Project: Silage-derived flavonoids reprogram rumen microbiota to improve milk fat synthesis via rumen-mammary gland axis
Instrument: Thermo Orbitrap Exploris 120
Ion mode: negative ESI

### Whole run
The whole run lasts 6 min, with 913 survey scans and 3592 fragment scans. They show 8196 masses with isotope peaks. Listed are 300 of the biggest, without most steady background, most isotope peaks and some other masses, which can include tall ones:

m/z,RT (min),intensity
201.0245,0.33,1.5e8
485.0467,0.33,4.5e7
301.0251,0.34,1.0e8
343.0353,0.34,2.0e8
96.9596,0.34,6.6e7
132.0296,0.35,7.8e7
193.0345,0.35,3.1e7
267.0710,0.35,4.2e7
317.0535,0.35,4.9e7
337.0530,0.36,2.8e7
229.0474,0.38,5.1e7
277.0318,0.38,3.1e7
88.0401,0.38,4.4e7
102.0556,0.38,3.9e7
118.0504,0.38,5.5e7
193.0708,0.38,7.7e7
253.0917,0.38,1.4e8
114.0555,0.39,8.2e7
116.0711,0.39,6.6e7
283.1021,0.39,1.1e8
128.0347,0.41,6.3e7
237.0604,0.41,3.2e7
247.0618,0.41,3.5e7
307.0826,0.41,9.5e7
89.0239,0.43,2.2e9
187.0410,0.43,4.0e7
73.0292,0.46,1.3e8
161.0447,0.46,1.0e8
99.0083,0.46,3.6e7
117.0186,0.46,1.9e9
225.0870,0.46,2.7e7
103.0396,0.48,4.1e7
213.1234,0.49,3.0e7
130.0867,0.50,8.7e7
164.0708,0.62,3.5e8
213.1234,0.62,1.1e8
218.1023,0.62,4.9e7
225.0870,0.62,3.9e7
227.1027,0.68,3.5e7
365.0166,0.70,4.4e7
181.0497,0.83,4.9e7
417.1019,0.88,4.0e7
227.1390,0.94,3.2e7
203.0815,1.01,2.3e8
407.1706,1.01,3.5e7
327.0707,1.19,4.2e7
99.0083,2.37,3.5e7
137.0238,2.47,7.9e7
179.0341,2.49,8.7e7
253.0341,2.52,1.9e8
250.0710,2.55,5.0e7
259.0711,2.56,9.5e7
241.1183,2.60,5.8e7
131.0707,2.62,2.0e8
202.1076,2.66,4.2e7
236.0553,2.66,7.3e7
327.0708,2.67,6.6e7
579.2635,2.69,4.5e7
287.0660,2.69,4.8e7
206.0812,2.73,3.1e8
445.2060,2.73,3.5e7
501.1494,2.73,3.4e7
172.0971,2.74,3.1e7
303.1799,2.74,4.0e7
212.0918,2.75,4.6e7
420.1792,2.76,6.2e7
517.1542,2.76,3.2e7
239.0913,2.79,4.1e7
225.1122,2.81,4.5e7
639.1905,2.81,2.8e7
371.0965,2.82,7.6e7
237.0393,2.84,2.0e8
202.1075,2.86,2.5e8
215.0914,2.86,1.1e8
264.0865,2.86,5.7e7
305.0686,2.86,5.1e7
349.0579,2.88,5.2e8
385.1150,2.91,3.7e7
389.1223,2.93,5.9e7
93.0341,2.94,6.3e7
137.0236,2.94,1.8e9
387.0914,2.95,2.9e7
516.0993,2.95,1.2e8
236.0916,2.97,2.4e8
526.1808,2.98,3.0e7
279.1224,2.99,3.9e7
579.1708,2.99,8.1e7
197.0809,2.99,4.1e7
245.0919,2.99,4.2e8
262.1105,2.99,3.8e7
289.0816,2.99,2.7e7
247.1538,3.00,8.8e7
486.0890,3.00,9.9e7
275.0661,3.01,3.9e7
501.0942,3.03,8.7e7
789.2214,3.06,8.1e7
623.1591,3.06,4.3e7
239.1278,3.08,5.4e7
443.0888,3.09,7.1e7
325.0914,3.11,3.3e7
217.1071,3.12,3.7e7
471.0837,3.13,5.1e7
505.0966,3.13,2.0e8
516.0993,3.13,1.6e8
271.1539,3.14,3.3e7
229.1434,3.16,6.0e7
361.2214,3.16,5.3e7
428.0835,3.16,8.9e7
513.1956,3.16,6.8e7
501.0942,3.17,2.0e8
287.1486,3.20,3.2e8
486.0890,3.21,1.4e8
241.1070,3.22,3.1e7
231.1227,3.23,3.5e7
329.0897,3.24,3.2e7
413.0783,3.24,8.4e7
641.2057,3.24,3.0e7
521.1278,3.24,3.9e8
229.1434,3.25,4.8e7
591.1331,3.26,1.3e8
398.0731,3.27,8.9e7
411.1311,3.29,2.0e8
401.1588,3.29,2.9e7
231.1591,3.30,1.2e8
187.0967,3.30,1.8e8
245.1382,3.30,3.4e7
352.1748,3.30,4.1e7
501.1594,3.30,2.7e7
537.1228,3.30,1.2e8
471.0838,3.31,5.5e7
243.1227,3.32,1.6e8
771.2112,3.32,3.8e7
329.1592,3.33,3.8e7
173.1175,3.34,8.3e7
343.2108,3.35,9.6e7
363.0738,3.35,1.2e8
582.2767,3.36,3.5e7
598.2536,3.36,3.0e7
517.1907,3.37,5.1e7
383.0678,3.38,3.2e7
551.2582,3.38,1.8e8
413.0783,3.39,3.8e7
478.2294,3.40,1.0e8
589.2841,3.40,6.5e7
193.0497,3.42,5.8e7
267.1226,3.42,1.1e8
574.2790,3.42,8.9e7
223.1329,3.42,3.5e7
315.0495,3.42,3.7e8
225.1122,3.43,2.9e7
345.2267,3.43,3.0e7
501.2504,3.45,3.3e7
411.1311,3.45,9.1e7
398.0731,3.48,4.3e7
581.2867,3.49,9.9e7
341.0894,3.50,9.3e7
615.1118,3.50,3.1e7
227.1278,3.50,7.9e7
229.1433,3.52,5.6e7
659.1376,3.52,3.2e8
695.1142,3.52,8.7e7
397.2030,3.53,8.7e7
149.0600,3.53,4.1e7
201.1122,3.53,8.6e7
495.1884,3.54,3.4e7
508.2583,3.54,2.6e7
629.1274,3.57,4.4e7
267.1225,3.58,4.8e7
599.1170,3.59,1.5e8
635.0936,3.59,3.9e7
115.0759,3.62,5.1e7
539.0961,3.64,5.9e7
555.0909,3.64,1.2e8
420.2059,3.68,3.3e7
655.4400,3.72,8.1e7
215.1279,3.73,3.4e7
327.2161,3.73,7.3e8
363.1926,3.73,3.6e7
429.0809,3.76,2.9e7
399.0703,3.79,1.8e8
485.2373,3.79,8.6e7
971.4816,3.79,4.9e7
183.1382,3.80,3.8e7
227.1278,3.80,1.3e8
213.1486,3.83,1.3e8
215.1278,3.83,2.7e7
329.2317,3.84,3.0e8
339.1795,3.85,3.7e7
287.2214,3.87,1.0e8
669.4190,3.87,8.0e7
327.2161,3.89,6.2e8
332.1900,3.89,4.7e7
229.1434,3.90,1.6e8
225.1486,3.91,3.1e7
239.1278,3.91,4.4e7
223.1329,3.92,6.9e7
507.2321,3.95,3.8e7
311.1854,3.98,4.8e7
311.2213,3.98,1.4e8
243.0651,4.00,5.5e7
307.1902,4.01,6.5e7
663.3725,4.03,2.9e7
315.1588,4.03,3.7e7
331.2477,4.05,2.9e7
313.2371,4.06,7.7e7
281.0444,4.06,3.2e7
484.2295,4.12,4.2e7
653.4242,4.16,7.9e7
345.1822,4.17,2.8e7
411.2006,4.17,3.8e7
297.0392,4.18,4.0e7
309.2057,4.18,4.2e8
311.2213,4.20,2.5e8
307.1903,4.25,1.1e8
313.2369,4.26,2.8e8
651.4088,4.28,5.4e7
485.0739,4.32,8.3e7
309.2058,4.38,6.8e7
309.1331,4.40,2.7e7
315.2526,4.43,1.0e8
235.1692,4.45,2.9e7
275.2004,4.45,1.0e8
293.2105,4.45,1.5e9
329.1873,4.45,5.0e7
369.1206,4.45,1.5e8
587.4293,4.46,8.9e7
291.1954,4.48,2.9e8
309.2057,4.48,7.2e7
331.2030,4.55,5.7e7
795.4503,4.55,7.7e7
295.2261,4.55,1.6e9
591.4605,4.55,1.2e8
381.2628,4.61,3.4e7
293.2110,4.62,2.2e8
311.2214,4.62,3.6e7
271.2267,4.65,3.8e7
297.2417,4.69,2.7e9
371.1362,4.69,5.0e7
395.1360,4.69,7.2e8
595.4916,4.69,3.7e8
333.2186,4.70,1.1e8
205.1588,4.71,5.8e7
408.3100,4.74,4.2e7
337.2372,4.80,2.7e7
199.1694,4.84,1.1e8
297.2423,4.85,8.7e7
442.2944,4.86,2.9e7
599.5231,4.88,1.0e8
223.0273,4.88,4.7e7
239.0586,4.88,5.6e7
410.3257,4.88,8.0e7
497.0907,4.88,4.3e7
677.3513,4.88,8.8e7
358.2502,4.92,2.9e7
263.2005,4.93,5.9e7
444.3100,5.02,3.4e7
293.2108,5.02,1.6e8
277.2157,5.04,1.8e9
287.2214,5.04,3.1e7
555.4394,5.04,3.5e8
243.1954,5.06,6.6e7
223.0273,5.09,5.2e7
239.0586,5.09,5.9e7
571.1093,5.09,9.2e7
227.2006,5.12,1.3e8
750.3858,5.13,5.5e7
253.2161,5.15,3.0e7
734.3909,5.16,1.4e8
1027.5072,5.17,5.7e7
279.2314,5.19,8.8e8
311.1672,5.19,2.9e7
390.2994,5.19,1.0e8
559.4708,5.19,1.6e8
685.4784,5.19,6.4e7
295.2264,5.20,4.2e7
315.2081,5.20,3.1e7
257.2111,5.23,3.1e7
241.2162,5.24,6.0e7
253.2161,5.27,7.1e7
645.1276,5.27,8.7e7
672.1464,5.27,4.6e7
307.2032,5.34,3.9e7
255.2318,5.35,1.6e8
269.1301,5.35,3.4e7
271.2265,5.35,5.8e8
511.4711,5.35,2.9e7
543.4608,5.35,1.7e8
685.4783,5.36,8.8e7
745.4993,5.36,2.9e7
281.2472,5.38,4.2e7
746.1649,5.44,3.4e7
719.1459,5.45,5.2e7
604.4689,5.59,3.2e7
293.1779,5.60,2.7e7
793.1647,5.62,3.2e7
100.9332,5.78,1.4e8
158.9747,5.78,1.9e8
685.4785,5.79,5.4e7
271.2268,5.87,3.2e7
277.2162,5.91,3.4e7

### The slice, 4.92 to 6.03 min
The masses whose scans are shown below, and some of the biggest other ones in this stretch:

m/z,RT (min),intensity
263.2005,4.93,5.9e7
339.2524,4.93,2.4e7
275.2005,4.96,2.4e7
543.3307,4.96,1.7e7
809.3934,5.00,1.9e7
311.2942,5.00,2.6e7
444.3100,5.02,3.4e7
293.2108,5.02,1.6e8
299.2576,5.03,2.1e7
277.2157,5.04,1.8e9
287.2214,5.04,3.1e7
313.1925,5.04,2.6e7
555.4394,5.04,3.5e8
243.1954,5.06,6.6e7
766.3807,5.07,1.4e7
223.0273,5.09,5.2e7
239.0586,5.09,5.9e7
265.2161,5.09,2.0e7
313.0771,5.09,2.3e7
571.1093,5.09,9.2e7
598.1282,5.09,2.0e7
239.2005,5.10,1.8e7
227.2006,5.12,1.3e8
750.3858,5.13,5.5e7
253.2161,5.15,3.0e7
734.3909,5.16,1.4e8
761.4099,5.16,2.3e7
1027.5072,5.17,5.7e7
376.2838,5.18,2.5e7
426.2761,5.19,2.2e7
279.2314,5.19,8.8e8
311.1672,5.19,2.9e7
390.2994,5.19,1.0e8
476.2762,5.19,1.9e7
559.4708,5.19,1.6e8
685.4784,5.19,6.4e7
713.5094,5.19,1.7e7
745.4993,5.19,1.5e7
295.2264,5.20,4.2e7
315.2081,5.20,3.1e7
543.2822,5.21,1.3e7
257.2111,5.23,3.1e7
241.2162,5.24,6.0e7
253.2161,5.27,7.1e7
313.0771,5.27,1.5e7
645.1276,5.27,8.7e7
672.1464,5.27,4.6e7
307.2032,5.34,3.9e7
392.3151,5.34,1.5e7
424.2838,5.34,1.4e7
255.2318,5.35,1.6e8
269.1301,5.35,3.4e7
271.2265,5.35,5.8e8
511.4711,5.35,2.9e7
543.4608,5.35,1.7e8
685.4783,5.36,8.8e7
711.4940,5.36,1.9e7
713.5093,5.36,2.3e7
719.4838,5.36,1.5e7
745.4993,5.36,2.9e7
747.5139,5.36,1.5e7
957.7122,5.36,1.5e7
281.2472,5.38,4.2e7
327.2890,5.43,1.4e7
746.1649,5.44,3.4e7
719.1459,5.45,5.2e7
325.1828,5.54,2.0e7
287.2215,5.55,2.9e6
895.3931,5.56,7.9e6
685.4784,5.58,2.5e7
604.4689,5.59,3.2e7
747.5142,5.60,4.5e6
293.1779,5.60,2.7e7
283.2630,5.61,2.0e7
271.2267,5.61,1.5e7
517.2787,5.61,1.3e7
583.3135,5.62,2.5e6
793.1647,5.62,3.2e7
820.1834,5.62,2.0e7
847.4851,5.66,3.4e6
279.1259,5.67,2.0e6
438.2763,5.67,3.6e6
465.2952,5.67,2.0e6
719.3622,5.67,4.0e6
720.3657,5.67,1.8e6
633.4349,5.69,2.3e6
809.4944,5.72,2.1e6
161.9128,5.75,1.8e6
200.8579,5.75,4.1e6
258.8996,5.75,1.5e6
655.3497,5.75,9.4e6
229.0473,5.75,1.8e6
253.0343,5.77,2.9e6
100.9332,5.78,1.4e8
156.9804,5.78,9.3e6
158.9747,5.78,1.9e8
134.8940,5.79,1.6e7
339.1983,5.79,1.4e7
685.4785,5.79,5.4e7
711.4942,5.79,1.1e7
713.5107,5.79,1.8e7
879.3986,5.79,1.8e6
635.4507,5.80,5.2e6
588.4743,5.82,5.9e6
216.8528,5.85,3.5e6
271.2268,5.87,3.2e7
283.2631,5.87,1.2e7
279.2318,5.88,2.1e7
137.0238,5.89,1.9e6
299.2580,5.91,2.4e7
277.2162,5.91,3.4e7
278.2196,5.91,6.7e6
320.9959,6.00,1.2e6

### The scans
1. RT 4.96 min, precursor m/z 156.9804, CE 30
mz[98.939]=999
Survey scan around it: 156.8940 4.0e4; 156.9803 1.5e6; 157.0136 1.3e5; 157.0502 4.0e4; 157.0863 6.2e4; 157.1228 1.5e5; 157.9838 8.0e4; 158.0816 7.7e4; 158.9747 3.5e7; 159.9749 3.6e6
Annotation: Likely inorganic or metal-containing ion. A better scan would help confirm this.

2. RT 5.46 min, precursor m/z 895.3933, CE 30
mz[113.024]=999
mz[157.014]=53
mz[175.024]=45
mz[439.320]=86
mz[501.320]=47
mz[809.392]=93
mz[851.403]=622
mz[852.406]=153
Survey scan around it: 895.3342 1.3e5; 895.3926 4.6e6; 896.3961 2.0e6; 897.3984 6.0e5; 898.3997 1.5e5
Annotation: Ion C44H63O19-, likely [M-H]- of C44H64O19; structure open.
Peak formulas, by exact mass: 113.024: C5H5O3-; 157.014: C6H5O5-; 175.024: C6H7O6-; 439.320: C29H43O3-; 501.320: C30H45O6-; 809.392: C41H61O16- (loss of C3H2O3); 851.403: C43H63O17- (loss of CO2)

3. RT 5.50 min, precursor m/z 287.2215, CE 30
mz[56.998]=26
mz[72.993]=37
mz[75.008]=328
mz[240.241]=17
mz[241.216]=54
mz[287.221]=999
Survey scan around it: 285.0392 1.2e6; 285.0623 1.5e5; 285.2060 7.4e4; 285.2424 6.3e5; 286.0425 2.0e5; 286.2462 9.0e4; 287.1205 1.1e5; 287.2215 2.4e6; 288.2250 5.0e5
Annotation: The ion is C16H31O4-. Possibly formed in the source.
Peak formulas, by exact mass: 56.998: C2HO2-; 72.993: C2HO3-; 75.008: C2H3O3-; 241.216: C15H29O2- (loss of CH2O2); 287.221: precursor

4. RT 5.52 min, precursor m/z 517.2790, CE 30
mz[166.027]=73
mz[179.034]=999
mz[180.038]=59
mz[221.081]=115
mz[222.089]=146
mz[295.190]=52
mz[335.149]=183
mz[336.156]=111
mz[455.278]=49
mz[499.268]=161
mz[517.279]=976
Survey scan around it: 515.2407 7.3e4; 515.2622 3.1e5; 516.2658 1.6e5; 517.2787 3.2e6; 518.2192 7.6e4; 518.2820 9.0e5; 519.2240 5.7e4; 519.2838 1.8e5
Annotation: Ion C29H41O8-, likely [M-H]- of C29H42O8; structure open.
Peak formulas, by exact mass: 179.034: C9H7O4-; 221.081: C12H13O4-; 222.089: C12H14O4-•; 295.190: C17H27O4-; 335.149: C18H23O6-; 336.156: C18H24O6-•; 455.278: C28H39O5- (loss of CH2O3); 499.268: C29H39O7- (loss of H2O); 517.279: precursor

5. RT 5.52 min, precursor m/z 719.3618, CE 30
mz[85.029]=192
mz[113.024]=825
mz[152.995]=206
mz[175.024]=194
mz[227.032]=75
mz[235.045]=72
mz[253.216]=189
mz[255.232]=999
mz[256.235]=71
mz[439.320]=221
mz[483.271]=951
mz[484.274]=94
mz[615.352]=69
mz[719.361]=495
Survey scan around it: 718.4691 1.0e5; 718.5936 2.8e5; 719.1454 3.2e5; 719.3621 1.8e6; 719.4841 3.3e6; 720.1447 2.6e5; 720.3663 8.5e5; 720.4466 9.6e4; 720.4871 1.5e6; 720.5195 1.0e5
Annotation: The ion is C38H55O13-.
Peak formulas, by exact mass: 85.029: C4H5O2-; 113.024: C5H5O3-; 175.024: C6H7O6-; 235.045: C8H11O8-; 253.216: C16H29O2-; 255.232: C16H31O2-; 439.320: C29H43O3-; 615.352: C35H51O9-; 719.361: precursor

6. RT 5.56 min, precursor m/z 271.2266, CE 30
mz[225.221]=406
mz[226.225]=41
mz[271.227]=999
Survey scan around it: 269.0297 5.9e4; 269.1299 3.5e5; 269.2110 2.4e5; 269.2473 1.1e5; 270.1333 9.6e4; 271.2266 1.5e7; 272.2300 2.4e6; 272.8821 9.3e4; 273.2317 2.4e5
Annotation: The ion is C16H31O3-.
Peak formulas, by exact mass: 225.221: C15H29O- (loss of CH2O2); 271.227: precursor

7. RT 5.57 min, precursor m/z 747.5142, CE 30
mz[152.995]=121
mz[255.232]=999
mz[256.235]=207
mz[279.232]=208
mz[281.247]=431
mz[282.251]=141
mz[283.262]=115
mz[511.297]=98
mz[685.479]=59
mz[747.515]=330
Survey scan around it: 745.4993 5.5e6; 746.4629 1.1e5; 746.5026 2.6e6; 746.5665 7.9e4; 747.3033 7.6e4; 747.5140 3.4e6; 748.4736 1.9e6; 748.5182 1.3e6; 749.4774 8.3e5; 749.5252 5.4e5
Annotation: PG 16:0_18:1, C40H77O10P, [M-H]-; phosphatidylglycerol (or its isomer BMP) by its class-specific fragments. Chain lengths come from the fragments; sn-positions and double-bond positions are open.
Peak formulas, by exact mass: 152.995: C3H6O5P-; 255.232: C16H31O2-; 279.232: C18H31O2-; 281.247: C18H33O2-; 685.479: C38H70O8P- (loss of C2H6O2); 747.515: precursor

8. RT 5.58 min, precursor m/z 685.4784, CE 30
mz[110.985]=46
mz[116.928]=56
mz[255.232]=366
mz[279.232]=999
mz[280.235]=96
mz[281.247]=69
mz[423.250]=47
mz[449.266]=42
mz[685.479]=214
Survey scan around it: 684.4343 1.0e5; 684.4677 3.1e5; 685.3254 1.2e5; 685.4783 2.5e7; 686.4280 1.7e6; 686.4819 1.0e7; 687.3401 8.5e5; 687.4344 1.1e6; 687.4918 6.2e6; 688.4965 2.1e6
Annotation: Ion C38H70O8P-, likely [M-H]- of C38H71O8P; structure open.
Peak formulas, by exact mass: 110.985: CH4O4P-; 255.232: C16H31O2-; 279.232: C18H31O2-; 281.247: C18H33O2-; 423.250: C20H40O7P-; 449.266: C22H42O7P-; 685.479: precursor
Ranked candidates for C38H71O8P [M-H]-: CCCCCC=CCC=CCCCCCCCC(=O)OCC(COP(=O)(O)OC)OC(=O)CCCCCCCCCCCCCCC (in silico), p=0.13; CCCCCCC=CCCCCCCCC(=O)OCC(COP(=O)(O)OC)OC(=O)CCCCCCCC=CCCCCCCCC, p=0.11; CCCCCCCC=CCCCCCCCC(=O)OCC(COP(=O)(O)OC)OC(=O)CCCCCCCC=CCCCCCCC, p=0.04; not listed, p=0.72

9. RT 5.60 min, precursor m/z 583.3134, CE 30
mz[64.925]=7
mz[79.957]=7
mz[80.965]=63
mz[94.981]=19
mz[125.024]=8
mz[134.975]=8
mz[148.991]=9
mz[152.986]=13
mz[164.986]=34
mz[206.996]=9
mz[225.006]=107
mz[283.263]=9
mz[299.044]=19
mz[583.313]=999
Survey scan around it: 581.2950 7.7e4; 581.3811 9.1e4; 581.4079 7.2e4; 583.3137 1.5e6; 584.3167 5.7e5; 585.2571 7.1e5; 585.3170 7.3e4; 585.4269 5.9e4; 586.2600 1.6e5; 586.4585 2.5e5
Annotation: The ion is C27H51O11S-.
Peak formulas, by exact mass: 80.965: HO3S-; 94.981: CH3O3S-; 125.024: C6H5O3-; 134.975: C3H3O4S-; 148.991: C4H5O4S-; 152.986: C3H5O5S-; 164.986: C4H5O5S-; 206.996: C6H7O6S-; 225.006: C6H9O7S-; 283.263: C18H35O2-; 299.044: C9H15O9S-; 583.313: precursor

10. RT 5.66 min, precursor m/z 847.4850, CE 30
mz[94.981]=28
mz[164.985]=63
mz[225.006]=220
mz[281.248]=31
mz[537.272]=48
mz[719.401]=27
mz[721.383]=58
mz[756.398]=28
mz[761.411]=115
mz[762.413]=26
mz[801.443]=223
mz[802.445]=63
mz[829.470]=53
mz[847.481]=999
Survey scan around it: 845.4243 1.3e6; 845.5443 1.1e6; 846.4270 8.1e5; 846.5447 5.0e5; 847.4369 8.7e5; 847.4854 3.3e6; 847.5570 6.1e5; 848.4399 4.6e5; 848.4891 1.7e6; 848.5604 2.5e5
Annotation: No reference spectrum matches. No confident formula. Mass differences fit C2H6O to 801.443.

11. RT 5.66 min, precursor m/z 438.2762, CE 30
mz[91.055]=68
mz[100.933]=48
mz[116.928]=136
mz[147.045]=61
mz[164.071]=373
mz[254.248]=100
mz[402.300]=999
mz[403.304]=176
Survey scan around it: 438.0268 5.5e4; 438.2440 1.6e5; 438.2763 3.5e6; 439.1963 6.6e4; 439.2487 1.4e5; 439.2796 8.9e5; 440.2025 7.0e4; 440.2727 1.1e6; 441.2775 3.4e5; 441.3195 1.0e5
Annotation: [M+Cl]- of C25H41NO3; a weak lead is Phe-C16:0, CCCCCCCCCCCCCCCC(=O)NC(Cc1ccccc1)C(=O)O or something close to it.
Peak formulas, by exact mass: 91.055: C7H7-; 147.045: C9H7O2-; 164.071: C9H10NO2-; 254.248: C16H32NO-; 402.300: C25H40NO3- (loss of HCl)

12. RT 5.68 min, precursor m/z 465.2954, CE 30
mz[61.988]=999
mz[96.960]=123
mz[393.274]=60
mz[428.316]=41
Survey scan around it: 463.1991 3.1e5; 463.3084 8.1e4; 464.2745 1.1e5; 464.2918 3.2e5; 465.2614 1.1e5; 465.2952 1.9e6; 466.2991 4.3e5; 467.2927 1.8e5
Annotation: Appears at about the same time as scan 11, and together they fit one molecule, C25H41NO3, as [M+Cl]- there and [M+NO3]- here. From this scan alone: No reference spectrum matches. Ranked ion formulas (unconfirmed): C25H41N2O6-, score 0.24.

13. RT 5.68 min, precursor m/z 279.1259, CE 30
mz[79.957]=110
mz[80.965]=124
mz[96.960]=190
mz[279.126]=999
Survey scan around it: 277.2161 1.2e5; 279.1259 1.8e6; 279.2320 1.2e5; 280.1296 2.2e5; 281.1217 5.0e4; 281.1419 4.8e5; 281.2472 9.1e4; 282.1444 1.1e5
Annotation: Ion C12H23O5S-, likely [M-H]- of C12H24O5S; structure open.
Peak formulas, by exact mass: 80.965: HO3S-; 96.960: HO4S-; 279.126: precursor

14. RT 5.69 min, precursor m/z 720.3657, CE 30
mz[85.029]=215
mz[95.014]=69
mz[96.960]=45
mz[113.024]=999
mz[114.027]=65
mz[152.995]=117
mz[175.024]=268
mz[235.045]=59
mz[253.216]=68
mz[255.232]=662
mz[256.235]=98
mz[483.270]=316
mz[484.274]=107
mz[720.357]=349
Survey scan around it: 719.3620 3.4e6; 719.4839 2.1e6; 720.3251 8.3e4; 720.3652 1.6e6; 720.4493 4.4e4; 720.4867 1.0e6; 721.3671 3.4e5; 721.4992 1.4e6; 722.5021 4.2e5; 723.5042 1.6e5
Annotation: Ion C38H55O13-, likely [M-H]- of C38H56O13; structure open. What was isolated is the M+1 isotope of that ion.

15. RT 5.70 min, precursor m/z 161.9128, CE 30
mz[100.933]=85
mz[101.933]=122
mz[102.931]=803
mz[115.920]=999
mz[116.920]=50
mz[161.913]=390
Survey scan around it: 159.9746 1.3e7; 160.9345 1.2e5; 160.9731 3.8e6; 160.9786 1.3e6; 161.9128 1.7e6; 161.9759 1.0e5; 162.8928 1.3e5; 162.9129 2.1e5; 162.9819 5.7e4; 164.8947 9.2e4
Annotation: Likely inorganic or metal-containing ion.

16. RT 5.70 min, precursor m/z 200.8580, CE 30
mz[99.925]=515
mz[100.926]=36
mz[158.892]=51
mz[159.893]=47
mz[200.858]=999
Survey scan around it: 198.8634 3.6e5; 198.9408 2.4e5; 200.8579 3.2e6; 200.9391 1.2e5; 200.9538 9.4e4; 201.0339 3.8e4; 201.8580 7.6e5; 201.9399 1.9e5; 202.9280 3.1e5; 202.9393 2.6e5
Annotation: Likely inorganic or metal-containing ion.

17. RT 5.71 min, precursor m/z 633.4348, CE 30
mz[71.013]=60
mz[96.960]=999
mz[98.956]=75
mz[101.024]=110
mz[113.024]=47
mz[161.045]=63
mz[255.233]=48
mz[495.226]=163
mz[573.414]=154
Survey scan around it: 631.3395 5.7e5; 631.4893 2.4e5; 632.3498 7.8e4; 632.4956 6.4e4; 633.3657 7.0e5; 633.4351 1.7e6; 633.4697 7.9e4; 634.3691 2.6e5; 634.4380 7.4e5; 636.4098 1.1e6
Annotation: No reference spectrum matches. No confident formula. Mass differences fit C2H4O2 to 573.414. Fragments with one fitting formula: 161.045 C6H9O5-, 101.024 C4H5O3-, 71.013 C3H3O2-.

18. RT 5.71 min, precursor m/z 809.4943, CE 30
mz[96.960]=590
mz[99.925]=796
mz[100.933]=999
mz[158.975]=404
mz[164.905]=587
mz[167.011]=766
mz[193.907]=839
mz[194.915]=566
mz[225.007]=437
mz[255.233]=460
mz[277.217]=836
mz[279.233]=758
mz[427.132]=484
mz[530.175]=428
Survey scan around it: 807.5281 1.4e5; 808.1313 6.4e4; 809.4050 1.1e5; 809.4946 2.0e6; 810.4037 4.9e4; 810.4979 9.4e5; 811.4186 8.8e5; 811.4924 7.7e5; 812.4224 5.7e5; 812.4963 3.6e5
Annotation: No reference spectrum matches. No confident formula.

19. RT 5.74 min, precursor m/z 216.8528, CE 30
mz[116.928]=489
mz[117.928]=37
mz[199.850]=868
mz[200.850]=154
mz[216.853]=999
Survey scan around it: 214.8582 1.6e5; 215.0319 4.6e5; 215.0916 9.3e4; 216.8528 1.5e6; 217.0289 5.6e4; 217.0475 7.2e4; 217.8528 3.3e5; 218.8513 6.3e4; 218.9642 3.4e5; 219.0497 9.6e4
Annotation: Likely inorganic or metal-containing ion.

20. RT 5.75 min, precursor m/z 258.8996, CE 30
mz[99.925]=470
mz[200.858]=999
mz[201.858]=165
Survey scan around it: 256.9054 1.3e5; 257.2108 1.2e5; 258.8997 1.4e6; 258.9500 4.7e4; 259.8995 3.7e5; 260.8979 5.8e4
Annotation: Likely inorganic or metal-containing ion.

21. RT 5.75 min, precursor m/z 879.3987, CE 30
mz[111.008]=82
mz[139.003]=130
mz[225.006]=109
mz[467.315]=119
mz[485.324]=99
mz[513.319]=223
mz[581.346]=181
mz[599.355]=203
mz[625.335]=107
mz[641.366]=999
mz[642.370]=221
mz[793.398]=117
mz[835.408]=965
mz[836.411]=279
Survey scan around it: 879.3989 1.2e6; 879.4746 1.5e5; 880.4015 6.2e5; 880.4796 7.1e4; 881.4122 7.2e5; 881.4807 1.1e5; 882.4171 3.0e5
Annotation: Best ion formula, uncertain: C44H63O18-. Another ion of the same compound would help confirm this.
Peak formulas, by exact mass: 111.008: C5H3O3-; 467.315: C30H43O4-; 485.324: C30H45O5-; 513.319: C31H45O6-; 581.346: C35H49O7-; 599.355: C35H51O8-; 625.335: C36H49O9-; 641.366: C37H53O9-; 793.398: C41H61O15- (loss of C3H2O3); 835.408: C43H63O16- (loss of CO2)

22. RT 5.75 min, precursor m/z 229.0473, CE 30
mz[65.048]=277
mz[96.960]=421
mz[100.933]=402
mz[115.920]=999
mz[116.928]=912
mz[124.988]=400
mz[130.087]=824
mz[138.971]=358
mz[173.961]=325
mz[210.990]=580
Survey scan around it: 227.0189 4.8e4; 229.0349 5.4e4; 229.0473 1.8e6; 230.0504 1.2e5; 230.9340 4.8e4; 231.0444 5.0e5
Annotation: Likely inorganic or metal-containing ion.

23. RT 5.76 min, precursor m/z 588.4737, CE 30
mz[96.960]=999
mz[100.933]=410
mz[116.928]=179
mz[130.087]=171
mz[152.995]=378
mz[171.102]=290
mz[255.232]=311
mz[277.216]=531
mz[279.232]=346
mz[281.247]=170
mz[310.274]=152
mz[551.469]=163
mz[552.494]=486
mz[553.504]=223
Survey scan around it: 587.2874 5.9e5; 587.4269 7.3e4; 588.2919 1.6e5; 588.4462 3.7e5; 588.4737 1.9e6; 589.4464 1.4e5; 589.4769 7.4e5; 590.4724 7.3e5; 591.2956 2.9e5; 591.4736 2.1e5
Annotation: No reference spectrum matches. No confident formula. Fragments with one fitting formula: 171.102 C9H15O3-, 130.087 C6H12NO2-.

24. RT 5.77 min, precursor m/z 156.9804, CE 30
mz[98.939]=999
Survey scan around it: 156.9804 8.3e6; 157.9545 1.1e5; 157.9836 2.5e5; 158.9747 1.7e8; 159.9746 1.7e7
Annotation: Likely inorganic or metal-containing ion.

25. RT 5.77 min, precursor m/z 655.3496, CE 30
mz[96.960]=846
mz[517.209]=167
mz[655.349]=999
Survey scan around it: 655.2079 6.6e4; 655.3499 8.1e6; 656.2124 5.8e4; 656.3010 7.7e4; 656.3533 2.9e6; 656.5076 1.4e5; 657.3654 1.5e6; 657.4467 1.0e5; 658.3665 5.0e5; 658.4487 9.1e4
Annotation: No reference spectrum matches. Ranked ion formulas (unconfirmed): C34H55O10S-, score 0.60. Top candidate: [M-H]- of C34H56O10S. If C34H55O10S-: fragment formulas: 517.209 C24H37O10S-, 96.960 HO4S-.

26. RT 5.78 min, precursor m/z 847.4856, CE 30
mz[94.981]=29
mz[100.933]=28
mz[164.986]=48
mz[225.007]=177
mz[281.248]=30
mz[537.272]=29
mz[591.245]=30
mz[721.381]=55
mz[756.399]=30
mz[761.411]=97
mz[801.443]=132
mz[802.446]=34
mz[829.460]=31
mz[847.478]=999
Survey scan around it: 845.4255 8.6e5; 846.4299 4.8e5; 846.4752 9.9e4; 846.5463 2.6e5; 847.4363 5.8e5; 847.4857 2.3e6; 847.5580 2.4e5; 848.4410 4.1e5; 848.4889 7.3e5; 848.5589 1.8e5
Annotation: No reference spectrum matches. No confident formula. Mass differences fit C2H6O to 801.443.

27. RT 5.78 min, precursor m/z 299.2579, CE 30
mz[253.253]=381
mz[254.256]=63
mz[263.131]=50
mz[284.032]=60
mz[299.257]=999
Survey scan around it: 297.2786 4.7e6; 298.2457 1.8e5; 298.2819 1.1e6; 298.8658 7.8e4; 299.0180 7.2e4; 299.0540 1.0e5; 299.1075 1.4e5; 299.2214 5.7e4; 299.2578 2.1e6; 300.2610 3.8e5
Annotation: The ion is C18H35O3-. Class: Fatty Acyls. A better scan would help confirm this.
Peak formulas, by exact mass: 253.253: C17H33O- (loss of CH2O2); 299.257: precursor

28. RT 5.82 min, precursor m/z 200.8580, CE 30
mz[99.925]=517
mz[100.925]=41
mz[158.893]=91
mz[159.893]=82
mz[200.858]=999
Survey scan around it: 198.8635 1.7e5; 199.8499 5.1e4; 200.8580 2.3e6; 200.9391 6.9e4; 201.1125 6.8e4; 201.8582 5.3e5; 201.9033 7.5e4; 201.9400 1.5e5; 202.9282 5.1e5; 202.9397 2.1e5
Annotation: Likely inorganic or metal-containing ion.

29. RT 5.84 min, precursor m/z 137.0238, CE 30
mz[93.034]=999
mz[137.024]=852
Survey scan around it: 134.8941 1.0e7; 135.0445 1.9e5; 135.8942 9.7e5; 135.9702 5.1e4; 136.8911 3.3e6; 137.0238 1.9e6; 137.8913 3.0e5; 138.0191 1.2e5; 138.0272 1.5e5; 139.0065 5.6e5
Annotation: Tentatively Salicylic acid, O=C(O)c1ccccc1O (C7H6O3, [M-H]-). The spectrum may be mixed.
Peak formulas, by exact mass: 93.034: C6H5O- (loss of CO2); 137.024: precursor
Ranked candidates for C7H6O3 [M-H]-: Salicylic acid, O=C(O)c1ccccc1O, p=0.52; 4-Hydroxybenzoic acid, O=C(O)c1ccc(O)cc1, p=0.18; O=C(O)C1=CC(=CO)C=C1, p=0.05; not listed, p=0.25

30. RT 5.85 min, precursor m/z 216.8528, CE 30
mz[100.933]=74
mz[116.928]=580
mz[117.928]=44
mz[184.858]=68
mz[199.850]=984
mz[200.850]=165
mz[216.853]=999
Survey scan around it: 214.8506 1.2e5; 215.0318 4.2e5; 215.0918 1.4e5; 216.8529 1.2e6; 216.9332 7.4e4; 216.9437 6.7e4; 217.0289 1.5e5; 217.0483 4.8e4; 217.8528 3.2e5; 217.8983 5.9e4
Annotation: Likely inorganic or metal-containing ion.

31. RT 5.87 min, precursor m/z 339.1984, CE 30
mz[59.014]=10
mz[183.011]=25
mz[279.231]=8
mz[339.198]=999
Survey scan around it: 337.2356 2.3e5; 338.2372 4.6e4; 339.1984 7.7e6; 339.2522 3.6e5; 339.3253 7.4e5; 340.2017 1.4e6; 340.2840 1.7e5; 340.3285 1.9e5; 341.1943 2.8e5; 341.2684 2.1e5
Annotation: Ion C19H31O3S-, likely [M-H]- of C19H32O3S; structure open.
Peak formulas, by exact mass: 59.014: C2H3O2-; 183.011: C8H7O3S-; 279.231: C18H31O2- (loss of COS); 339.198: precursor

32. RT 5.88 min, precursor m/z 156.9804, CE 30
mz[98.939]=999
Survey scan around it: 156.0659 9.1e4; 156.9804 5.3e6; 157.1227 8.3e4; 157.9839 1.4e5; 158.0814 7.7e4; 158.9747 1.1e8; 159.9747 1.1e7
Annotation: Likely inorganic or metal-containing ion.

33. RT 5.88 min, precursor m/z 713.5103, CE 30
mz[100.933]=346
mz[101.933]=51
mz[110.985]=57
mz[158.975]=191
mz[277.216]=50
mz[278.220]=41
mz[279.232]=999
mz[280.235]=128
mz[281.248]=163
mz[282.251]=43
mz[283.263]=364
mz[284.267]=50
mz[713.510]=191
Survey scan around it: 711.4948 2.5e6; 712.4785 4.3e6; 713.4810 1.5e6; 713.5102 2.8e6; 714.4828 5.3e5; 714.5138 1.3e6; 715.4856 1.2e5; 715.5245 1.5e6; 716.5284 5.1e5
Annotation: [M-H]- of C40H75O8P; a weak lead is CCCCCC=CCC=CCCCCCCCC(=O)OC(COC(=O)CCCCCCCCCCCCCCCCC)COP(=O)(O)OC or something close to it. Class: Glycerophospholipids.
Peak formulas, by exact mass: 110.985: CH4O4P-; 277.216: C18H29O2-; 279.232: C18H31O2-; 281.248: C18H33O2-; 283.263: C18H35O2-; 713.510: precursor

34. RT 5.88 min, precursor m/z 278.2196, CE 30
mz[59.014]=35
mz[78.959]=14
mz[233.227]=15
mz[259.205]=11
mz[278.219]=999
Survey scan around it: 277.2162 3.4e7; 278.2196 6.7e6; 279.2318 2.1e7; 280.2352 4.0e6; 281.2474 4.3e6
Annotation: Likely the lipid FA 18:3 (C18H30O2, [M-H]-). What was isolated is the M+1 isotope of that ion.

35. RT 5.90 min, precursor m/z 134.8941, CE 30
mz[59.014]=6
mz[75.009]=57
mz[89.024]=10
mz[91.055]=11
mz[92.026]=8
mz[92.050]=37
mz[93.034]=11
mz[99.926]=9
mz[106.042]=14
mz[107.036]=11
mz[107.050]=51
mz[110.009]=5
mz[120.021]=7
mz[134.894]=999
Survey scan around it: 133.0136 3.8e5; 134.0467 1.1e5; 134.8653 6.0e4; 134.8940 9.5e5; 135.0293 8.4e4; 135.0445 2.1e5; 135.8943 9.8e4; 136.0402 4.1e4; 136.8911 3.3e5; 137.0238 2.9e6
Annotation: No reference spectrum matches. No confident formula.

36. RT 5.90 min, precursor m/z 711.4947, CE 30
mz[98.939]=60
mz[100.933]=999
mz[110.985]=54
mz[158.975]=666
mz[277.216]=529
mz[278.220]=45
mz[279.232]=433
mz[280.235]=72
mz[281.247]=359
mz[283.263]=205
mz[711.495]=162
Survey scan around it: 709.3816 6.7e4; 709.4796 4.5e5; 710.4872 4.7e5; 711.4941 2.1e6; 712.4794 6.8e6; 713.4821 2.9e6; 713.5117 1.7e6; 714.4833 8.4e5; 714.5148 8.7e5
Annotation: The ion is C40H72O8P-.

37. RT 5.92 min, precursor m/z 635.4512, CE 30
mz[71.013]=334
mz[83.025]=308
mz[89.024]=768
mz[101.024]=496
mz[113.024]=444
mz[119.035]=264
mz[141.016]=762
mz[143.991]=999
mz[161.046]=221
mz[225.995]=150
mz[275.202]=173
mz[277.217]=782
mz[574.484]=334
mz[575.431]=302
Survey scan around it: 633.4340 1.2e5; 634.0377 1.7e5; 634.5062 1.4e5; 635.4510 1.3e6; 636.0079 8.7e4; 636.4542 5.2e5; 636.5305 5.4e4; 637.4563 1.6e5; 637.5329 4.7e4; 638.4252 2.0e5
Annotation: Best ion formula, uncertain: C37H63O8-. A better scan would help confirm this.
Peak formulas, by exact mass: 71.013: C3H3O2-; 89.024: C3H5O3-; 101.024: C4H5O3-; 113.024: C5H5O3-; 119.035: C4H7O4-; 161.046: C6H9O5-; 277.217: C18H29O2-; 575.431: C35H59O6- (loss of C2H4O2)

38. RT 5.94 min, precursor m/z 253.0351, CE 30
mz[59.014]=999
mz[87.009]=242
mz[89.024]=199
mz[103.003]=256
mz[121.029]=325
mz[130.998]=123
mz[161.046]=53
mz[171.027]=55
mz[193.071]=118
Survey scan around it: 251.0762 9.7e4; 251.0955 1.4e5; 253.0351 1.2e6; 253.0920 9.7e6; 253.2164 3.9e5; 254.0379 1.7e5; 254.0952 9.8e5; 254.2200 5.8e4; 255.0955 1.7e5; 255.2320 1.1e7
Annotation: Tentatively Benzoyl meso-tartaric acid, O=C(OC(C(=O)O)C(O)C(=O)O)c1ccccc1 (C11H10O7, [M-H]-). Class: Benzene and substituted derivatives. The spectrum may be mixed.
Peak formulas, by exact mass: 59.014: C2H3O2-; 87.009: C3H3O3-; 89.024: C3H5O3-; 103.003: C3H3O4-; 121.029: C7H5O2-; 130.998: C4H3O5-
Ranked candidates for C11H10O7 [M-H]-: Benzoyl meso-tartaric acid, O=C(OC(C(=O)O)C(O)C(=O)O)c1ccccc1, p=0.64; 4-benzoyloxy-2,3-dihydroxy-4-oxobutanoic acid, O=C(OC(=O)C(O)C(O)C(=O)O)c1ccccc1, p=0.08; not listed, p=0.28

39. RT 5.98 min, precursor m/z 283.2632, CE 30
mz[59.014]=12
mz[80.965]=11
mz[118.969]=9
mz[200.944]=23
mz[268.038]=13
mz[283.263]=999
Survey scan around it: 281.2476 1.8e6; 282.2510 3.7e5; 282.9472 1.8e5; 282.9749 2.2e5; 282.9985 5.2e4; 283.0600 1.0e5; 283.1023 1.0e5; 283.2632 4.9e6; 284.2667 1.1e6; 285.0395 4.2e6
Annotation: Best ion formula, uncertain: C18H35O2-.

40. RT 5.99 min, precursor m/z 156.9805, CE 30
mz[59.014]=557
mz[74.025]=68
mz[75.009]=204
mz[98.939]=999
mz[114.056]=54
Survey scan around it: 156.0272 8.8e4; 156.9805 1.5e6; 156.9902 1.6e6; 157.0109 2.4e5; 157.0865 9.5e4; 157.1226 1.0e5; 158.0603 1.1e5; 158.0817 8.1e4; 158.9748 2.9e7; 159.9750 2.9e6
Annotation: Likely inorganic or metal-containing ion. A better scan would help confirm this. The spectrum may be mixed.

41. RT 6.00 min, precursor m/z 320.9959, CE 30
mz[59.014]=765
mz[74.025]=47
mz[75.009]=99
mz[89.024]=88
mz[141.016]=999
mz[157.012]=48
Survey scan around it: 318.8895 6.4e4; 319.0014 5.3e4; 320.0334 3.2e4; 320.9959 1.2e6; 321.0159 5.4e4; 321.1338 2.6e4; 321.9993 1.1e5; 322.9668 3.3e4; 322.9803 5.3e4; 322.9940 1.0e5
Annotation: Reads as salt cluster ion (C6H12O10PNa2-).

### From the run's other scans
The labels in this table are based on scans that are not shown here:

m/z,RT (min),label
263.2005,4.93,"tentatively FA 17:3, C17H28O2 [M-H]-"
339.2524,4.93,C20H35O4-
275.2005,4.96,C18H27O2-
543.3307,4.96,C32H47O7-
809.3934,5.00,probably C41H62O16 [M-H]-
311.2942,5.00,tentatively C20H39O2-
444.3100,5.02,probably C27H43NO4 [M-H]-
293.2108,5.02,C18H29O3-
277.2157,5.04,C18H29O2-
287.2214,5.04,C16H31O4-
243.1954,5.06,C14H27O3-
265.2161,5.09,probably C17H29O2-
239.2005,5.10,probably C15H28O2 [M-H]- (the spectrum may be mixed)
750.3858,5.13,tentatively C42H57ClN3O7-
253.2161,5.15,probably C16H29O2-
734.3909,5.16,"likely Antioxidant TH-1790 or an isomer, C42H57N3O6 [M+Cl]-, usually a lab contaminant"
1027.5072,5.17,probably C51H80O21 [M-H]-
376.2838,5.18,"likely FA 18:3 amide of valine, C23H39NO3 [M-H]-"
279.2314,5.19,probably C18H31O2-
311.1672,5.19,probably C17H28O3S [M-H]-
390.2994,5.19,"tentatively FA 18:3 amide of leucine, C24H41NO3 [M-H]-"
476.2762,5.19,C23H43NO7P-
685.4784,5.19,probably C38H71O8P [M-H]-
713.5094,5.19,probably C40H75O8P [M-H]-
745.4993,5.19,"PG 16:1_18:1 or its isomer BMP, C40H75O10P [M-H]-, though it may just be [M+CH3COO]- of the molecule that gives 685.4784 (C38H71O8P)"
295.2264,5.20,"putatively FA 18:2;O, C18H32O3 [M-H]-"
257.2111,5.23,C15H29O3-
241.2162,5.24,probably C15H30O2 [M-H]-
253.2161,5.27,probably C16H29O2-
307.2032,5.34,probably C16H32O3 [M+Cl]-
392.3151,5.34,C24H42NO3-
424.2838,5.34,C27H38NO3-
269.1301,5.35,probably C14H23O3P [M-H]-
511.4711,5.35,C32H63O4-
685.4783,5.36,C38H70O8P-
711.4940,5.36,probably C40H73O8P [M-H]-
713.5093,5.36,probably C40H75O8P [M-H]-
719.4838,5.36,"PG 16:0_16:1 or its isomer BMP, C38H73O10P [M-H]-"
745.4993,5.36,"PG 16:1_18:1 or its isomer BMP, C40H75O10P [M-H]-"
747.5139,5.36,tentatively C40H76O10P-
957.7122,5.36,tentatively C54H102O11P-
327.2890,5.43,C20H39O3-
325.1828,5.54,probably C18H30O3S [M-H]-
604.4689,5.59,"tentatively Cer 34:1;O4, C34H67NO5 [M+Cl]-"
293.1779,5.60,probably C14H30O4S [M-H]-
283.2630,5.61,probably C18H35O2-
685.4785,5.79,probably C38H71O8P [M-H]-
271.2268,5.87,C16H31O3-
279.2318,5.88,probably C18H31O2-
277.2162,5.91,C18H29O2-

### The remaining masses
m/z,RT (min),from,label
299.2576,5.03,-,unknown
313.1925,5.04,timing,probably [M+Cl]- of the molecule that gives 277.2157 (C18H30O2)
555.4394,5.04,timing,probably [2M-H]- of the molecule that gives 277.2157 (C18H30O2)
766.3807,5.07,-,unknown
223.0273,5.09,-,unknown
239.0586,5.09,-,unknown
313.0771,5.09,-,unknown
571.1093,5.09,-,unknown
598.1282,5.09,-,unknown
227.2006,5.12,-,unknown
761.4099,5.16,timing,"probably [M+NO3]- of the molecule that gives 734.3909 (likely Antioxidant TH-1790 or an isomer), usually a lab contaminant"
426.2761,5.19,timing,probably [M+Cl]- of the molecule that gives 390.2994 (tentatively FA 18:3 amide of leucine)
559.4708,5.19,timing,probably [2M-H]- of the molecule that gives 279.2314 (C18H32O2)
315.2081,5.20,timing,probably [M+Cl]- of the molecule that gives 279.2314 (C18H32O2)
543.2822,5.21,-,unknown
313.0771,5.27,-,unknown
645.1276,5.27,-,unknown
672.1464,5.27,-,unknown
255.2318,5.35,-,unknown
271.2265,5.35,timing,probably [M-H]- of the molecule that gives 307.2032 (C16H32O3)
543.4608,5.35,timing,probably [2M-H]- of the molecule that gives 307.2032 (C16H32O3)
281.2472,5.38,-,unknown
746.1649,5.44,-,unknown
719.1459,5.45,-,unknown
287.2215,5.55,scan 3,C16H31O4-
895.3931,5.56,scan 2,probably C44H64O19 [M-H]-
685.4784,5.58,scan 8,probably C38H71O8P [M-H]-
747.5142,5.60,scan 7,"PG 16:0_18:1 or its isomer BMP, C40H77O10P [M-H]-"
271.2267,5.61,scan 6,C16H31O3-
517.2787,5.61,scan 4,probably C29H42O8 [M-H]-
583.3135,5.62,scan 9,C27H51O11S-
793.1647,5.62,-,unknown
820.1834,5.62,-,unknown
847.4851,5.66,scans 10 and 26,unknown
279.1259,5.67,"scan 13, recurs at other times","probably C12H24O5S [M-H]- (perhaps background, or a peak's tail)"
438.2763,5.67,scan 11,"tentatively Phe-C16:0 or an isomer, C25H41NO3 [M+Cl]-"
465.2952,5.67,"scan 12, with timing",probably [M+NO3]- of the molecule that gives 438.2763 (tentatively Phe-C16:0 or an isomer)
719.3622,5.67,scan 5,C38H55O13-
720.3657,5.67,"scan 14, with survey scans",probably an isotope peak of 719.3622
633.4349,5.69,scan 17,unknown
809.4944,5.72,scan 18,unknown
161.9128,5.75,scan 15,probably an inorganic or metal-containing ion
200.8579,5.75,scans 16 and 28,probably an inorganic or metal-containing ion
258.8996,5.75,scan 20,probably an inorganic or metal-containing ion
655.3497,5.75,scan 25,unknown
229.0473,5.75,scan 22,probably an inorganic or metal-containing ion
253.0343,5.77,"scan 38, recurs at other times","tentatively Benzoyl meso-tartaric acid, C11H10O7 [M-H]- (the spectrum may be mixed) (perhaps background, or a peak's tail)"
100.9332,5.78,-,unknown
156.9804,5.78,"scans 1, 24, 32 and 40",probably an inorganic or metal-containing ion
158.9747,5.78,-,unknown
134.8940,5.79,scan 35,unknown
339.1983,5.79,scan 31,probably C19H32O3S [M-H]-
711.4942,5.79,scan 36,probably C40H72O8P-
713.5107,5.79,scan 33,"tentatively CCCCCC=CCC=CCCCCCCCC(=O)OC(COC(=O)CCCCCCCCCCCCCCCCC)COP(=O)(O)OC or an isomer, C40H75O8P [M-H]-"
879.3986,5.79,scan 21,tentatively C44H63O18-
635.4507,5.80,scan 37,tentatively C37H63O8-
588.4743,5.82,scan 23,unknown
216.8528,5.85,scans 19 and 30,probably an inorganic or metal-containing ion
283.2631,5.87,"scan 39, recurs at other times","tentatively C18H35O2- (perhaps background, or a peak's tail)"
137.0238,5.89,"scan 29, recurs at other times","tentatively Salicylic acid, C7H6O3 [M-H]- (the spectrum may be mixed) (perhaps background, or a peak's tail)"
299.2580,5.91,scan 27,probably C18H35O3-
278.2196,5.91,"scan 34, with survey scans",probably an isotope peak of 277.2162
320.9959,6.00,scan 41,probably a salt cluster ion

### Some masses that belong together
- At 5.04 min, 3 masses probably come from one molecule, C18H30O2: 277.2157 [M-H]-, 313.1925 [M+Cl]- and 555.4394 [2M-H]-.
- At 5.16 min, 2 masses probably come from one molecule, likely Antioxidant TH-1790 or an isomer (C42H57N3O6), usually a lab contaminant: 734.3909 [M+Cl]- and 761.4099 [M+NO3]-.
- At 5.19 min, 2 masses probably come from one molecule, tentatively FA 18:3 amide of leucine (C24H41NO3): 390.2994 [M-H]- and 426.2761 [M+Cl]-.
- At 5.19 min, 3 masses probably come from one molecule, C18H32O2: 279.2314 [M-H]-, 315.2081 [M+Cl]- and 559.4708 [2M-H]-.
- At 5.34 min, 3 masses probably come from one molecule, C16H32O3: 307.2032 [M+Cl]-, 271.2265 [M-H]- and 543.4608 [2M-H]-.
- At 5.67 min, 2 masses probably come from one molecule, tentatively Phe-C16:0 or an isomer (C25H41NO3): 438.2763 [M+Cl]- and 465.2952 [M+NO3]-.